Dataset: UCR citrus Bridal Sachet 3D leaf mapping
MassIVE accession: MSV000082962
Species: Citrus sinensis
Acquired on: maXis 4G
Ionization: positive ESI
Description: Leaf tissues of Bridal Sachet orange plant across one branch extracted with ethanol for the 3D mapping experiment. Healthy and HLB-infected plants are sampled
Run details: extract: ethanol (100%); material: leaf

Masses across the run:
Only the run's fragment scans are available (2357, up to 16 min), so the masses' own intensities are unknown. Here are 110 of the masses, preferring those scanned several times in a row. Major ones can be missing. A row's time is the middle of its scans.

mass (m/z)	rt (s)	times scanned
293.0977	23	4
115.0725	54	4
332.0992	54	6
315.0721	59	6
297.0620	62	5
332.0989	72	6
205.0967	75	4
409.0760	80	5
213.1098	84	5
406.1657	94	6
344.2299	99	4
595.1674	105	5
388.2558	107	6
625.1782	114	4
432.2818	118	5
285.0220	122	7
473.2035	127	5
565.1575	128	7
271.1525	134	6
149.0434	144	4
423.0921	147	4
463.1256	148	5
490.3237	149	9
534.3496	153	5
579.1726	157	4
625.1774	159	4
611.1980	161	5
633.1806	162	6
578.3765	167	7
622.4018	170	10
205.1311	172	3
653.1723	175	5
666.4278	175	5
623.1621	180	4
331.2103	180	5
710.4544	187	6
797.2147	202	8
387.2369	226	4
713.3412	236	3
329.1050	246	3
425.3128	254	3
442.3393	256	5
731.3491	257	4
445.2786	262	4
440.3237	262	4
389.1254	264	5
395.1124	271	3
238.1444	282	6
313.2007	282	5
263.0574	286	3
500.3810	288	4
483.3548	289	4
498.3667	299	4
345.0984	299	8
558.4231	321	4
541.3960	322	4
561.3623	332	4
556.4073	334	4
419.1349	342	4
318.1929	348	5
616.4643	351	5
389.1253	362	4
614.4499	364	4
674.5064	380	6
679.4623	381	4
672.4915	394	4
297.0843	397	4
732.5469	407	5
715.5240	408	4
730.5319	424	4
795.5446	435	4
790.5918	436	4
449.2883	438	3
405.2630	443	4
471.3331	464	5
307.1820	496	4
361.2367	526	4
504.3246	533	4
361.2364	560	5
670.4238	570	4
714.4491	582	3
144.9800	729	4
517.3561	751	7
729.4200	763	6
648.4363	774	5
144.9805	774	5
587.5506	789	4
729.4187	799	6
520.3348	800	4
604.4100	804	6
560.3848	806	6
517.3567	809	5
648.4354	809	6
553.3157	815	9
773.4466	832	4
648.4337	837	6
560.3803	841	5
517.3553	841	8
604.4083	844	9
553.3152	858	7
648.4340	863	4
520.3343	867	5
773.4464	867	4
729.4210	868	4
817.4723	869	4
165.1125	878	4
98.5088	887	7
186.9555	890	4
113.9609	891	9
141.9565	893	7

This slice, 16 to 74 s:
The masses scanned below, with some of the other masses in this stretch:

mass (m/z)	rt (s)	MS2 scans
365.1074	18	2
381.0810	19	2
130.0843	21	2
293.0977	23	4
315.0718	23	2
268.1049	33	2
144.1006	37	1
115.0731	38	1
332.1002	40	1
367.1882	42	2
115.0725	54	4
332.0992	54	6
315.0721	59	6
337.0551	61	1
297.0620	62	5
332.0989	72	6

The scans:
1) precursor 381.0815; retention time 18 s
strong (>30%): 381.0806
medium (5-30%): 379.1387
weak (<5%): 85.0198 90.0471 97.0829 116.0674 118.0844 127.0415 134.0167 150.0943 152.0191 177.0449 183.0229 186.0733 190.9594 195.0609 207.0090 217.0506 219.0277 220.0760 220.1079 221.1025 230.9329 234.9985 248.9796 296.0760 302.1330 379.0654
Mass differences fit C6H10O5 to 219.0277. By mass alone: 118.0844 C5H12NO2+.

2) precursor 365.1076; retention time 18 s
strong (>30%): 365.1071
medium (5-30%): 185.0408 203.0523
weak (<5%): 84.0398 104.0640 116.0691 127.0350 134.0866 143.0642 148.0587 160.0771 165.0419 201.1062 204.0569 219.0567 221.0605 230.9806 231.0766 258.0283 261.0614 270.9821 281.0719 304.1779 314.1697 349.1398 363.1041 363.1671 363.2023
Ion formula probably C12H22NaO11+. Confidence 0.86.
Peaks:
- 185.0408 C6H10NaO5+
- 203.0523 C6H12NaO6+
- 365.1071 C12H22NaO11+ precursor

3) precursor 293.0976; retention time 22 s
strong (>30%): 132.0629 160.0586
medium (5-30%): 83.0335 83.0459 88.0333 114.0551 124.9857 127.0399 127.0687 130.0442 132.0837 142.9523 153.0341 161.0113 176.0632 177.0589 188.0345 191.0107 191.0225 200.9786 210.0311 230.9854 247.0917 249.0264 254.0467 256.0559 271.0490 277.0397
Mass differences fit CH2O2 to 247.0917. By mass alone: 114.0551 C5H8NO2+.

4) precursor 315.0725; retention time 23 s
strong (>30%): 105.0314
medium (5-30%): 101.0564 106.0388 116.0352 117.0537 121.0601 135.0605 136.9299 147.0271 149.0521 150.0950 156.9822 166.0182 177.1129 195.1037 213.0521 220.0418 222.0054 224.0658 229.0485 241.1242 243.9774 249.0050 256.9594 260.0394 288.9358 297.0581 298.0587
Ion formula probably C14H11N4O5+. A better scan would help confirm this. Confidence 0.76.
Peaks:
- 106.0388 C5H4N3+
- 116.0352 C4H6NO3+
- 297.0581 C14H9N4O4+ loss of H2O

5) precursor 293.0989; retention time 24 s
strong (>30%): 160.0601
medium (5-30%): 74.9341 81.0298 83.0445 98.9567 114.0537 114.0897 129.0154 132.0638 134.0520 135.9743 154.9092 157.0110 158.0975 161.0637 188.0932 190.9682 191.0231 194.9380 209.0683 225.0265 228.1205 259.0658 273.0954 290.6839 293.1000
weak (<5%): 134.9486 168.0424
[M+H]+ of C10H16N2O8; best candidate, uncertain: EDTA, O=C(O)CN(CCN(CC(=O)O)CC(=O)O)CC(=O)O. Confidence 0.58. Class: Carboxylic acids and derivatives.
Peaks:
- 114.0537 C5H8NO2+
- 114.0897 C6H12NO+
- 132.0638 C5H10NO3+
- 157.0110 C6H5O5+
- 160.0601 C6H10NO4+
- 293.1000 C10H17N2O8+ precursor
Possible structures for C10H16N2O8 [M+H]+ (probability):
- 0.58 EDTA, O=C(O)CN(CCN(CC(=O)O)CC(=O)O)CC(=O)O
- 0.42 not listed

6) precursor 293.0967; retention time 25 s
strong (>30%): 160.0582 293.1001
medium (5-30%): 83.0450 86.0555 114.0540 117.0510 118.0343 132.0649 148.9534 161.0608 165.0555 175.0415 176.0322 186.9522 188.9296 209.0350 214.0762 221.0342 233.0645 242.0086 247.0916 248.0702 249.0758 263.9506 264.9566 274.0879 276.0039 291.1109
The ion is C10H17N2O8+.

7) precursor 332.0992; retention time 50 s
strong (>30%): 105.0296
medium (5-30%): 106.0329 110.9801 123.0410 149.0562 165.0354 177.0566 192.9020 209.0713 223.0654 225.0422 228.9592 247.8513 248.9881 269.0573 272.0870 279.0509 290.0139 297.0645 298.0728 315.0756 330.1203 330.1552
The ion is C13H18NO9+. A better scan would help confirm this. Some main peaks are unassigned, so the spectrum may be mixed.

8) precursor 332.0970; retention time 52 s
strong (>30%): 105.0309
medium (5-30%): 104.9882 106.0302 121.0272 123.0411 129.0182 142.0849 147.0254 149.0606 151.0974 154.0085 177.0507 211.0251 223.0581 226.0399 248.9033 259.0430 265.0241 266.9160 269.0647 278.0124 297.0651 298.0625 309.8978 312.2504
The ion is C13H18NO9+. A better scan would help confirm this. Some main peaks are unassigned, so the spectrum may be mixed.

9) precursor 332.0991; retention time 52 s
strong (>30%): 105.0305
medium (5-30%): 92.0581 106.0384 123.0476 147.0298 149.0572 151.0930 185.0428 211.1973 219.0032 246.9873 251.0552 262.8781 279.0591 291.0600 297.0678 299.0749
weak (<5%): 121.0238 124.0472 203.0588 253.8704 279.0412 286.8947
The ion is C13H18NO9+. A better scan would help confirm this. Some main peaks are unassigned, so the spectrum may be mixed.

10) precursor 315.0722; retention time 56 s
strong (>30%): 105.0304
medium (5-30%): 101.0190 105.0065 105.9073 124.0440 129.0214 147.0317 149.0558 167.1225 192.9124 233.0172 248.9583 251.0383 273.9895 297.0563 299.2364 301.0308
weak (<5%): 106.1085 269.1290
Ion formula probably C13H15O9+. Another ion of the same compound would help confirm this. Some main peaks are unassigned, so the spectrum may be mixed.

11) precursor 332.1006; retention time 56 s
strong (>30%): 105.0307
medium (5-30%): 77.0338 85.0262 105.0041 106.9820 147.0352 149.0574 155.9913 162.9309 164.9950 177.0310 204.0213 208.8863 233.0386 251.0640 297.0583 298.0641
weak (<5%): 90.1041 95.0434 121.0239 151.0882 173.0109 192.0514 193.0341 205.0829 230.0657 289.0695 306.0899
Ion formula probably C13H18NO9+. A better scan would help confirm this. Some main peaks are unassigned, so the spectrum may be mixed.

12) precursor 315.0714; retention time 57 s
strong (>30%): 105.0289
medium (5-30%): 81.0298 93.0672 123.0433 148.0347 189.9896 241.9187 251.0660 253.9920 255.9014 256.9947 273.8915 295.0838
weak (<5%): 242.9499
The ion is C13H15O9+. A better scan would help confirm this. Some main peaks are unassigned, so the spectrum may be mixed.

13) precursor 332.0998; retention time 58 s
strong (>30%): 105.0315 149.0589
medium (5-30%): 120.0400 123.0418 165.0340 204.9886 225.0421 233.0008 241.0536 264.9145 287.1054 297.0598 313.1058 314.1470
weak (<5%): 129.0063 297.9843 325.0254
The ion is C13H18NO9+. A better scan would help confirm this. Some main peaks are unassigned, so the spectrum may be mixed.

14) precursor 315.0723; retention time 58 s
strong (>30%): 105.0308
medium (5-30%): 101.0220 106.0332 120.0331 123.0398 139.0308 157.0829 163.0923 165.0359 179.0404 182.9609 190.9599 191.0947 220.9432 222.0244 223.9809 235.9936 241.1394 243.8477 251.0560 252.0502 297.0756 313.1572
The ion is C13H15O9+. A better scan would help confirm this. Some main peaks are unassigned, so the spectrum may be mixed.

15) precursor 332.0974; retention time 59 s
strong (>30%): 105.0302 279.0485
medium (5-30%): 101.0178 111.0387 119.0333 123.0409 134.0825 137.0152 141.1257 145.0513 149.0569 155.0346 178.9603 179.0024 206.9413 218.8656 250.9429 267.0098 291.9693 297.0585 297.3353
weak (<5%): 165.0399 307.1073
The ion is C13H18NO9+. A better scan would help confirm this. Some main peaks are unassigned, so the spectrum may be mixed.

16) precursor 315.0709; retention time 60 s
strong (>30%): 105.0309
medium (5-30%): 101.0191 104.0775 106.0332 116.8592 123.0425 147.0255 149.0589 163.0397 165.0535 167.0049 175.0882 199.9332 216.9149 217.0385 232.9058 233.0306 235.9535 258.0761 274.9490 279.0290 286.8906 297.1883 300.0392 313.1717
Ion formula probably C14H11N4O5+. A better scan would help confirm this. Confidence 0.73.
Peaks:
- 163.0397 C9H7O3+
- 233.0306 C9H5N4O4+ loss of C5H6O

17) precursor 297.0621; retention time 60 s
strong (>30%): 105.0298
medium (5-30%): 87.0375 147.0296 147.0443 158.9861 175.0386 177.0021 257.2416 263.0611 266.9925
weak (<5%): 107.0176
Ion formula probably C13H13O8+. A better scan would help confirm this. Some main peaks are unassigned, so the spectrum may be mixed.

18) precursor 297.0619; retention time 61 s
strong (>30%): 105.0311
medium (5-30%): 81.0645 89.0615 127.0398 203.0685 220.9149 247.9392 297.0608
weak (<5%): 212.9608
Ion formula probably C13H13O8+. A better scan would help confirm this. Some main peaks are unassigned, so the spectrum may be mixed.

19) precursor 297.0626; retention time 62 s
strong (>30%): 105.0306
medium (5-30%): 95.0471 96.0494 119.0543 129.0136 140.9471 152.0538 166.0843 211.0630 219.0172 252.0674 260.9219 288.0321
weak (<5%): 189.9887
Ion formula probably C13H13O8+. A better scan would help confirm this. Some main peaks are unassigned, so the spectrum may be mixed.

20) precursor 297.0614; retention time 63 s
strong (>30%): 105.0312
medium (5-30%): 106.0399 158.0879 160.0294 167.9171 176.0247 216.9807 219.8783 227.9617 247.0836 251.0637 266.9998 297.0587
Ion formula probably C13H13O8+. A better scan would help confirm this. Some main peaks are unassigned, so the spectrum may be mixed.

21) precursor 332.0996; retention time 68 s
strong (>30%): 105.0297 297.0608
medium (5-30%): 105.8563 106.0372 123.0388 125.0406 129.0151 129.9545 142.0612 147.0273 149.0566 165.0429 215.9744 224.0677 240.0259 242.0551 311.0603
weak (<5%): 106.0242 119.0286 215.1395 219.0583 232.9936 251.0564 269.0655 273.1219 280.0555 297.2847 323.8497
The ion is C13H18NO9+. A better scan would help confirm this. Some main peaks are unassigned, so the spectrum may be mixed.

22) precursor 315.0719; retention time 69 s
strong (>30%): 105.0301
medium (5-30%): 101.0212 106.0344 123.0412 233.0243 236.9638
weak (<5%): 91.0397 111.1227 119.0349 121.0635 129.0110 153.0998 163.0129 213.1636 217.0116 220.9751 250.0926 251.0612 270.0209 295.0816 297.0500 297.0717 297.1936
The ion is C13H15O9+. Another ion of the same compound would help confirm this. Some main peaks are unassigned, so the spectrum may be mixed.

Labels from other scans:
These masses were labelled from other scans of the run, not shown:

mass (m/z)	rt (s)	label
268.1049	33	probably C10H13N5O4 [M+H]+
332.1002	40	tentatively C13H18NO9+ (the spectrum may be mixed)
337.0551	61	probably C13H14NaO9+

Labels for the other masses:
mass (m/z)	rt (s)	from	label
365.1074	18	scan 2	tentatively C12H22NaO11+
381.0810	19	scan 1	no label
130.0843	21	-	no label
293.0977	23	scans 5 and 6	tentatively EDTA, C10H16N2O8 [M+H]+, usually a lab contaminant
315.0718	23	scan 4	tentatively C14H11N4O5+
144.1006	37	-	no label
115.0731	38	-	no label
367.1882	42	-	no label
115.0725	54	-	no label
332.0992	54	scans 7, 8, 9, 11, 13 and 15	probably C13H18NO9+ (the spectrum may be mixed)
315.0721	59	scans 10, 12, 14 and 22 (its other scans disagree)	tentatively C13H15O9+ (the spectrum may be mixed)
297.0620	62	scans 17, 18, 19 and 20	tentatively C13H13O8+ (the spectrum may be mixed)
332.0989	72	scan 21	probably C13H18NO9+ (the spectrum may be mixed)